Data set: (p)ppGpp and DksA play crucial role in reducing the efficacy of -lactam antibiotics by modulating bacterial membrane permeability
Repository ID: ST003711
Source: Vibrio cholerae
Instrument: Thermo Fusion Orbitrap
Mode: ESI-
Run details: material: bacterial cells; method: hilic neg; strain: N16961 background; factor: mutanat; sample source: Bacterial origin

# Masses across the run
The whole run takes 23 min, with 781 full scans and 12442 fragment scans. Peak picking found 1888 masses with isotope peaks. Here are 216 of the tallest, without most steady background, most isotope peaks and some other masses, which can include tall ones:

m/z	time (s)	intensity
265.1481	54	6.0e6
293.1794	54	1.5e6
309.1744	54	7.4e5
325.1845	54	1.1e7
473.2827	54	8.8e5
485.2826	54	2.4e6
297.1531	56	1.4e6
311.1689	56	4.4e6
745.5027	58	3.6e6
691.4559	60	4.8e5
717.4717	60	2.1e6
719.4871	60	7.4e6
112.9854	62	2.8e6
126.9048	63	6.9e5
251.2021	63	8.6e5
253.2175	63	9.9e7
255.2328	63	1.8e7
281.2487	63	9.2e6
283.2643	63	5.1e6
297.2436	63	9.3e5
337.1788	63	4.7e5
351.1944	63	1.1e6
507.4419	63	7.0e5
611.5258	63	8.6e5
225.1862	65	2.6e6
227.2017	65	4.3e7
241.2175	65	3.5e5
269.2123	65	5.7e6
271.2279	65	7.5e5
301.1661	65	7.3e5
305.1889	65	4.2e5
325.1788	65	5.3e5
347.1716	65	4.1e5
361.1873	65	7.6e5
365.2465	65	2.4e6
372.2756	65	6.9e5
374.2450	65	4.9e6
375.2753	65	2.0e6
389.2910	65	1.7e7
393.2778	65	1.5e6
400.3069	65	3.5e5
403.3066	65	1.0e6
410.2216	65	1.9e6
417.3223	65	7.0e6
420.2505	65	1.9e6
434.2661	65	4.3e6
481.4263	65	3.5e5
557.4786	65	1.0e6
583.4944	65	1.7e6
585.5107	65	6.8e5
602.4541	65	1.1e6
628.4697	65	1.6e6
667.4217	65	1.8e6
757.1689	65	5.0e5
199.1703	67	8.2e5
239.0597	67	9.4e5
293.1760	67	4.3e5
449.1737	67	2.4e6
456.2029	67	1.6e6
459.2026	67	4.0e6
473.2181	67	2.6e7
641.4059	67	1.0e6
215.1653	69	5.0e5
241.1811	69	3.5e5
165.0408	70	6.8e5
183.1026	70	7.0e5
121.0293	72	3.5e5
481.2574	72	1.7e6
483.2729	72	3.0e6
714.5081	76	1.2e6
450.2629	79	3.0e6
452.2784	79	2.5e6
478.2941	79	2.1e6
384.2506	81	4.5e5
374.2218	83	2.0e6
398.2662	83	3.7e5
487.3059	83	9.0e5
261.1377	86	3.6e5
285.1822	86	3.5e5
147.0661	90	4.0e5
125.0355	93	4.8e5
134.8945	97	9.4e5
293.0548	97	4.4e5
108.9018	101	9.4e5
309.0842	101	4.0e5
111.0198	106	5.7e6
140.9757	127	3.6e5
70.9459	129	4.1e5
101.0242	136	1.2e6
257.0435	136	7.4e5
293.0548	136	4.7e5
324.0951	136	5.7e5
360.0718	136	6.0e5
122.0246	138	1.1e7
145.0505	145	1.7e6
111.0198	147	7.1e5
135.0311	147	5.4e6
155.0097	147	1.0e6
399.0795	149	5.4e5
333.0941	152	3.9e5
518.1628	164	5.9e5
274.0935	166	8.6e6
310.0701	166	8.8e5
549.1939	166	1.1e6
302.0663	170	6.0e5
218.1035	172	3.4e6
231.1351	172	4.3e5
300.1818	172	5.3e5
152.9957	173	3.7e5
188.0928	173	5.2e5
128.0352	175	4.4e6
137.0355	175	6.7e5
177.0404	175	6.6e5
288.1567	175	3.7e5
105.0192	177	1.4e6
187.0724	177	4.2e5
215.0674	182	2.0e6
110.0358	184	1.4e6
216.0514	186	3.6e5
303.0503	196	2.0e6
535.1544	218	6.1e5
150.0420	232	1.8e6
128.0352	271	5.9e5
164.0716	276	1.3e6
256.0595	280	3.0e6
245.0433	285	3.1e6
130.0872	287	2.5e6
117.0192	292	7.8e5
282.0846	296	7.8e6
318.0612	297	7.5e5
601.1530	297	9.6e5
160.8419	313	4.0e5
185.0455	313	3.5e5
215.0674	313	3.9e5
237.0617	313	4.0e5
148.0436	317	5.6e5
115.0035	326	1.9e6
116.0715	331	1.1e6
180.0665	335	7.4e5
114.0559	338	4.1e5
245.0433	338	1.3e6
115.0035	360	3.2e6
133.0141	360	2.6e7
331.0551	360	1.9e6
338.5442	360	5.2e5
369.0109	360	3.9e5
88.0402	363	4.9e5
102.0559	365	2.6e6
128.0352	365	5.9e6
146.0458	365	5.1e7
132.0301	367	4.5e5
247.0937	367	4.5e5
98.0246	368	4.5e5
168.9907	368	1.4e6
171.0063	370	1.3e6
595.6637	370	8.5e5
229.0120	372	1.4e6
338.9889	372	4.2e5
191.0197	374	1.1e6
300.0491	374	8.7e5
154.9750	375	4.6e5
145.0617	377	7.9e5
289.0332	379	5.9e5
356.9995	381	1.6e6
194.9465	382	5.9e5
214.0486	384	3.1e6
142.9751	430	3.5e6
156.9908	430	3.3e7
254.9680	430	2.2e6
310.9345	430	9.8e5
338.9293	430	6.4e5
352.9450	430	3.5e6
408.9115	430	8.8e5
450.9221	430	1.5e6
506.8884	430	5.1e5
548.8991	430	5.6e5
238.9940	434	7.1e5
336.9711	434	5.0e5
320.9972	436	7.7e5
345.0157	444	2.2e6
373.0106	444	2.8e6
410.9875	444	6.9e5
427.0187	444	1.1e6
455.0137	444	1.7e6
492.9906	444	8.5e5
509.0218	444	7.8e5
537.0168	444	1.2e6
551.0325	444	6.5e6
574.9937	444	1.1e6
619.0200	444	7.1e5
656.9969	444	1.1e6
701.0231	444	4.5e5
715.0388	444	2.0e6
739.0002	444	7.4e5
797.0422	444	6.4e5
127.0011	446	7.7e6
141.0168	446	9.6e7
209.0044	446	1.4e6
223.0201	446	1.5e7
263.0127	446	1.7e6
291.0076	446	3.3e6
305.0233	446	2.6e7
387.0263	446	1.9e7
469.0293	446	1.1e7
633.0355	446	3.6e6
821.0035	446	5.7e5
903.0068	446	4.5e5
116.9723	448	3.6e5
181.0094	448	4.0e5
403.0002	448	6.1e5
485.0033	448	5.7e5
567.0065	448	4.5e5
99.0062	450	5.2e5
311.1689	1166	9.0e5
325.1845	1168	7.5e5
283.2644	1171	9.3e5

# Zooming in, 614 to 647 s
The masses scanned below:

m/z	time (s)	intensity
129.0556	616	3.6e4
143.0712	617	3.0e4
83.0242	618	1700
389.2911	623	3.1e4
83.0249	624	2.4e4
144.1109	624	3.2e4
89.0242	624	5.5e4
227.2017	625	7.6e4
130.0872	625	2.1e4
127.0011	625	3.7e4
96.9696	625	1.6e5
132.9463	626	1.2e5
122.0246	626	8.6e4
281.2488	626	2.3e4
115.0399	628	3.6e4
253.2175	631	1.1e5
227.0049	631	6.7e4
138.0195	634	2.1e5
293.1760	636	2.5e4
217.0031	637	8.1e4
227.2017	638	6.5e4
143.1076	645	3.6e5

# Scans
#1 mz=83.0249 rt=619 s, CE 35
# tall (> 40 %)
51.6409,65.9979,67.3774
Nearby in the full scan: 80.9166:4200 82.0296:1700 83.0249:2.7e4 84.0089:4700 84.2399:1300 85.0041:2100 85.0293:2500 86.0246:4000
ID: Tentative composition C3H3N2O-. A better scan would help confirm this. Much of the strong signal is not assigned to this ion.

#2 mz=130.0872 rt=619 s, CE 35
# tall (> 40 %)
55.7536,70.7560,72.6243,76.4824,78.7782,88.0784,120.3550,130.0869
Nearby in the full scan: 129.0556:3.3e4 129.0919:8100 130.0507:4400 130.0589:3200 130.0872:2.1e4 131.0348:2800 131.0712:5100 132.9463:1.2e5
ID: Tentative composition C6H12NO2-. A better scan would help confirm this. Much of the strong signal is not assigned to this ion.

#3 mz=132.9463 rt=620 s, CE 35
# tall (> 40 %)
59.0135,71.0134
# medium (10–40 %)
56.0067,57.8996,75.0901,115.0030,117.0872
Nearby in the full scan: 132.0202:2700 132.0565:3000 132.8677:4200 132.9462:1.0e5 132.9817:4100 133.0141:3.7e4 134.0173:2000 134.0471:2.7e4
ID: Unknown.

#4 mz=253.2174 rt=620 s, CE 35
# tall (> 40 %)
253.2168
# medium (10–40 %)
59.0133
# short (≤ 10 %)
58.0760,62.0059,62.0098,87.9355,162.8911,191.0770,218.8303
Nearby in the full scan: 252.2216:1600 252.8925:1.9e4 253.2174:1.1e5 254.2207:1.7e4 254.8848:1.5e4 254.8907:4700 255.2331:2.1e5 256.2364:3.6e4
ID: Tentative composition C16H29O2-.

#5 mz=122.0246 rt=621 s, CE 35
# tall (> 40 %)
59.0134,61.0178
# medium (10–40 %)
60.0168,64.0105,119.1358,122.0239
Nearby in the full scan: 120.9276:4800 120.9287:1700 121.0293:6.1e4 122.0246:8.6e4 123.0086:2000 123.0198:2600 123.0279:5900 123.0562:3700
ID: Composition C6H4NO2-; not identified further. A better scan would help confirm this.

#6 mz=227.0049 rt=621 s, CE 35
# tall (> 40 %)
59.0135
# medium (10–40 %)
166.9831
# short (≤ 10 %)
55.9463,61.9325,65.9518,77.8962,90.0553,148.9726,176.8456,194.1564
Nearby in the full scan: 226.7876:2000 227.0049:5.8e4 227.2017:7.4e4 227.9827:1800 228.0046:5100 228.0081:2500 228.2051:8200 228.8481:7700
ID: Ranked ion formulas (unconfirmed): C6H11O5S2- 0.14. The spectrum may be mixed.

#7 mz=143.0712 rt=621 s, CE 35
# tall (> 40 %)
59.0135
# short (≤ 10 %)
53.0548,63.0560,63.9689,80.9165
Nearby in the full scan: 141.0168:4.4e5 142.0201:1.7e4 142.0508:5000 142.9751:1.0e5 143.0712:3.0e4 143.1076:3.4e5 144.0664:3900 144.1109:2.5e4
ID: Ion C7H11O3-, likely [M-H]- of C7H12O3; structure open. (p = 0.87) The spectrum may be mixed.
Annotated peaks: 59.0135: C2H3O2-

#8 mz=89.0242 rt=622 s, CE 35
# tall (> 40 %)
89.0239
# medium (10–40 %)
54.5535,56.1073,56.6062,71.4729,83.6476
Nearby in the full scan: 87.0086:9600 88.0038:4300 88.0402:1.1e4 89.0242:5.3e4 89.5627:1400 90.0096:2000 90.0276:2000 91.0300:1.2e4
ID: Tentative composition C3H5O3-. A better scan would help confirm this. Much of the strong signal is not assigned to this ion.

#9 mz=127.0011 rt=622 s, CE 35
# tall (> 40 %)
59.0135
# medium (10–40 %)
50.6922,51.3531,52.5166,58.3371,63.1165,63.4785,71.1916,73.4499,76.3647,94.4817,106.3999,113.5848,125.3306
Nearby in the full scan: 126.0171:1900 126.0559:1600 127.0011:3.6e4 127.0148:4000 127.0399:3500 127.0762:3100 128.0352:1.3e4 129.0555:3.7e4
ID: Tentative composition C3H4NaO4-. Another ion of the same compound would help confirm this. Much of the strong signal is not assigned to this ion.

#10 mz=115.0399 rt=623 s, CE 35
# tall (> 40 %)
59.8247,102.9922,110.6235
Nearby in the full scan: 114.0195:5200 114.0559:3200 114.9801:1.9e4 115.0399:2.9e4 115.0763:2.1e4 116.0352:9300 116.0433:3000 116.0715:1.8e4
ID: Tentative composition C5H7O3-. A better scan would help confirm this. Much of the strong signal is not assigned to this ion. The spectrum may be mixed.

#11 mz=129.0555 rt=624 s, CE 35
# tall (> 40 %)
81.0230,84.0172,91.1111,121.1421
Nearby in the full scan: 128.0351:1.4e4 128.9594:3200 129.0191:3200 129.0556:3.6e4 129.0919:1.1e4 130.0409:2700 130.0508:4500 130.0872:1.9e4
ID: Tentative composition C6H9O3-. A better scan would help confirm this. Much of the strong signal is not assigned to this ion.

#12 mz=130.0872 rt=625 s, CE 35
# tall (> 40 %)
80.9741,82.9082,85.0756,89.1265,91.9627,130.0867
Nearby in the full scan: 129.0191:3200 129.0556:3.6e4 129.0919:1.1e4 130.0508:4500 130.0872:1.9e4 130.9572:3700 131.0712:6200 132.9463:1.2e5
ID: Tentative composition C6H12NO2-. A better scan would help confirm this. Much of the strong signal is not assigned to this ion.

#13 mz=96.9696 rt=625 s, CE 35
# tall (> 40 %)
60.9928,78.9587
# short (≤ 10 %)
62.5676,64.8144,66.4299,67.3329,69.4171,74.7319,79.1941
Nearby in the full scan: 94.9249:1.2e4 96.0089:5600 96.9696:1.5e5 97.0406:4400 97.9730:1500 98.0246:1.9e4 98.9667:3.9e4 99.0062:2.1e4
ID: Ion CH2ClO3-, likely [M-H]- of CH3ClO3; structure open. A better scan would help confirm this. (p = 0.81).
Possible structures (probability): chloromethanetriol, OC(O)(O)Cl as [M-H]-, p=0.25; Carbonic acid, O=C(O)O as [M+Cl]-, p=0.04; none of these, p=0.71
Annotated peaks: 78.9587: CClO2-; 60.9928: CHO3-

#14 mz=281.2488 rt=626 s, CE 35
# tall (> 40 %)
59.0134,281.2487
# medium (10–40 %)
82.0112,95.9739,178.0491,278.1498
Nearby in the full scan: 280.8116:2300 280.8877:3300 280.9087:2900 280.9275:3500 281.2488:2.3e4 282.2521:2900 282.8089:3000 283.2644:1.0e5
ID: Tentative composition C18H33O2-.

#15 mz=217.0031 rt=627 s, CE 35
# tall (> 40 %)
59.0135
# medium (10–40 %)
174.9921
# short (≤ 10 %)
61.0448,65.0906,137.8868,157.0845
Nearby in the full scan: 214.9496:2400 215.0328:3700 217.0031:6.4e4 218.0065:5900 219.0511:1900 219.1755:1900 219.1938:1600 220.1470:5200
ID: Ranked ion formulas (unconfirmed): C4H11O6P2- 0.14. Losses from the precursor: C2H2O to 174.9921.

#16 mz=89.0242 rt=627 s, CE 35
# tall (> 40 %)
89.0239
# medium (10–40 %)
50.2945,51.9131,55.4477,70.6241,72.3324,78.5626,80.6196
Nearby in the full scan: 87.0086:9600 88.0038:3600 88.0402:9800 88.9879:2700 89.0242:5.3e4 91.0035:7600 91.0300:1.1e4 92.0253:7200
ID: Tentative composition C3H5O3-. A better scan would help confirm this. Much of the strong signal is not assigned to this ion.

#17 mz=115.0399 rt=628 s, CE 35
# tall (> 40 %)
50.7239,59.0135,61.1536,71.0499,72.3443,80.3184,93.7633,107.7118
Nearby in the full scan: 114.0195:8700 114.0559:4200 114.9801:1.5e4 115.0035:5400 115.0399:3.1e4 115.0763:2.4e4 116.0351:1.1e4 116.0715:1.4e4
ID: Ion C5H7O3-, likely [M-H]- of C5H8O3; structure open. Much of the strong signal is not assigned to this ion. The spectrum may be mixed.

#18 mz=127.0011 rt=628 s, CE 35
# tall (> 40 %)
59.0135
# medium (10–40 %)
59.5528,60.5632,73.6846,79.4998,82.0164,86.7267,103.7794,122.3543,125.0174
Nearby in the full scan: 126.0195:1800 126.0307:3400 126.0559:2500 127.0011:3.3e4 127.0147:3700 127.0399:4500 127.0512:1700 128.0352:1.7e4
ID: Tentative composition C3H4NaO4-. Another ion of the same compound would help confirm this. Much of the strong signal is not assigned to this ion.

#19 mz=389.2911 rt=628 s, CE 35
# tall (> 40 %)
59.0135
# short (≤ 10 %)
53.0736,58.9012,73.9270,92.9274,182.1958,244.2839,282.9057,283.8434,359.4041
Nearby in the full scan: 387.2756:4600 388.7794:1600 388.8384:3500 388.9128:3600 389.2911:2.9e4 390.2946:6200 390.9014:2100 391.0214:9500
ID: Tentative composition C21H41O6-. (p = 0.89).
Annotated peaks: 59.0135: C2H3O2-

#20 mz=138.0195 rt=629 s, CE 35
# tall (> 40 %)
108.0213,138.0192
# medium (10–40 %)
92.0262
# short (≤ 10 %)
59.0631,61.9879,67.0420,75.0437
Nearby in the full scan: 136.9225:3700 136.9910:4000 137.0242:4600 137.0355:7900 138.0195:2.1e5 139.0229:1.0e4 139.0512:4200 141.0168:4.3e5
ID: Composition C6H4NO3-; not identified further.

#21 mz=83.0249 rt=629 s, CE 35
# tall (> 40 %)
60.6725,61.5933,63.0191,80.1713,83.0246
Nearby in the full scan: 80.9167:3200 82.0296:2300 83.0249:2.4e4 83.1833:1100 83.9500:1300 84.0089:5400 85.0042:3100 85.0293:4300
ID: Tentative composition C3H3N2O-. A better scan would help confirm this. Much of the strong signal is not assigned to this ion.

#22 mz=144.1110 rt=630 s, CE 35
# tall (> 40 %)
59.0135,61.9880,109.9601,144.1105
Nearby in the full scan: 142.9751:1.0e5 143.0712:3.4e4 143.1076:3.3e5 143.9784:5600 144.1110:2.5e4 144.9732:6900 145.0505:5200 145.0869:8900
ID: Tentative composition C8H15O2-. The selected precursor is its M+1 isotope peak.

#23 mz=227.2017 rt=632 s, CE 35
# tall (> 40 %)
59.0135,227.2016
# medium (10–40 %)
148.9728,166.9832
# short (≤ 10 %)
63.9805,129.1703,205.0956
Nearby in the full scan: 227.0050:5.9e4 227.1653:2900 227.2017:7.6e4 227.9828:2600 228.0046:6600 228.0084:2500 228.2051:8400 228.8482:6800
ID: Ion C14H27O2-, likely [M-H]- of C14H28O2; structure open. (p = 0.94). Likely class: Fatty Acyls.
Possible structures for C14H28O2 [M-H]- (probability): Dodecyl acetate, CCCCCCCCCCCCOC(C)=O, p=0.11; Myristic acid, CCCCCCCCCCCCCC(=O)O, p=0.10; none of these, p=0.79
Annotated peaks: 227.2016: C14H27O2- (precursor); 59.0135: C2H3O2-

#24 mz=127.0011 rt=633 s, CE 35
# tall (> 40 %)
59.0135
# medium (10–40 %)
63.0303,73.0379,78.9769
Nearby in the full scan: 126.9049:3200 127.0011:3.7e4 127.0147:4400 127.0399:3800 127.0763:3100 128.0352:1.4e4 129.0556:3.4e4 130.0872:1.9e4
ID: Composition C3H4NaO4-; not identified further. Another ion of the same compound would help confirm this. (p = 0.90).
Annotated peaks: 59.0135: C2H3O2-

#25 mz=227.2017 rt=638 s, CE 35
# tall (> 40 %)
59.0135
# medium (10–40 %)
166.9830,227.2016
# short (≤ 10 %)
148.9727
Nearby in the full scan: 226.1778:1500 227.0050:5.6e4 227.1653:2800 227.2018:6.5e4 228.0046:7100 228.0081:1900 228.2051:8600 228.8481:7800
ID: Ion C14H27O2-, likely [M-H]- of C14H28O2; structure open. (p = 0.94). Likely class: Fatty Acyls.
Possible structures for C14H28O2 [M-H]- (probability): Dodecyl acetate, CCCCCCCCCCCCOC(C)=O, p=0.11; Myristic acid, CCCCCCCCCCCCCC(=O)O, p=0.10; none of these, p=0.79
Annotated peaks: 227.2016: C14H27O2- (precursor); 59.0135: C2H3O2-

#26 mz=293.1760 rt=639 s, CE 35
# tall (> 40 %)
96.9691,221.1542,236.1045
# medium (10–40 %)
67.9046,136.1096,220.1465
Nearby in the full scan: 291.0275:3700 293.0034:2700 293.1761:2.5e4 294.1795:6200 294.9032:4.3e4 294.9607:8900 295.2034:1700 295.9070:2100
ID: Composition C17H25O4-; not identified further. (p = 1.00).
Annotated peaks: 236.1045: C13H16O4-•; 221.1542: C14H21O2-; 220.1465: C14H20O2-•

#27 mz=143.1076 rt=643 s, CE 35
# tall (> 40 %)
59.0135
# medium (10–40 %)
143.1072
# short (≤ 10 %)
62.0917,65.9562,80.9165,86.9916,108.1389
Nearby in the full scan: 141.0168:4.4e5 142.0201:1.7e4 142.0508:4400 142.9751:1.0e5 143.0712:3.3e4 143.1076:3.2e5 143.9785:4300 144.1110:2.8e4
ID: Ion C8H15O2-, likely [M-H]- of C8H16O2; structure open. (p = 0.95).
Possible structures for C8H16O2 [M-H]- (probability): Hexyl acetate, CCCCCCOC(C)=O, p=0.25; none of these, p=0.75
Annotated peaks: 143.1072: C8H15O2- (precursor); 59.0135: C2H3O2-

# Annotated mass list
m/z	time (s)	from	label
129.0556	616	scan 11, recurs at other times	tentatively C6H9O3- (the spectrum may be mixed) (perhaps background, or a peak's tail)
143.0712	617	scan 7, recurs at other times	probably C7H12O3 [M-H]- (the spectrum may be mixed) (perhaps background, or a peak's tail)
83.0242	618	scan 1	tentatively C3H3N2O- (the spectrum may be mixed)
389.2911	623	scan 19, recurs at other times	tentatively C21H41O6- (perhaps background, or a peak's tail)
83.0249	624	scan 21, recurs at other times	tentatively C3H3N2O- (the spectrum may be mixed) (perhaps background, or a peak's tail)
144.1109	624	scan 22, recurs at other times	perhaps an isotope peak of C8H15O2- (perhaps background, or a peak's tail)
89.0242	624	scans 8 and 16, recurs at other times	tentatively C3H5O3- (the spectrum may be mixed) (perhaps background, or a peak's tail)
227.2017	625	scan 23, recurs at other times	probably C14H28O2 [M-H]- (perhaps background, or a peak's tail)
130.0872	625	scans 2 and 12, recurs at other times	tentatively C6H12NO2- (the spectrum may be mixed) (perhaps background, or a peak's tail)
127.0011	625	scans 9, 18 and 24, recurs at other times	tentatively C3H4NaO4- (the spectrum may be mixed) (perhaps background, or a peak's tail)
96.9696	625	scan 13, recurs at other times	probably CH3ClO3 [M-H]- (perhaps background, or a peak's tail)
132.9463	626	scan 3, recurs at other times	unlabelled (perhaps background, or a peak's tail)
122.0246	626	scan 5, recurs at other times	probably C6H4NO2- (perhaps background, or a peak's tail)
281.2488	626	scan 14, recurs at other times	tentatively C18H33O2- (perhaps background, or a peak's tail)
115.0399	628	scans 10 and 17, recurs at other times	probably C5H8O3 [M-H]- (the spectrum may be mixed) (perhaps background, or a peak's tail)
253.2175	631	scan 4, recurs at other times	tentatively C16H29O2- (perhaps background, or a peak's tail)
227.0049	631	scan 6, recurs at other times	unlabelled (perhaps background, or a peak's tail)
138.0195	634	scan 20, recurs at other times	probably C6H4NO3- (perhaps background, or a peak's tail)
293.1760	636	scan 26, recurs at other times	C17H25O4- (perhaps background, or a peak's tail)
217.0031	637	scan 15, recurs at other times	unlabelled (perhaps background, or a peak's tail)
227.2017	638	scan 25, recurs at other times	probably C14H28O2 [M-H]- (perhaps background, or a peak's tail)
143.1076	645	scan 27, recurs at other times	probably C8H16O2 [M-H]- (perhaps background, or a peak's tail)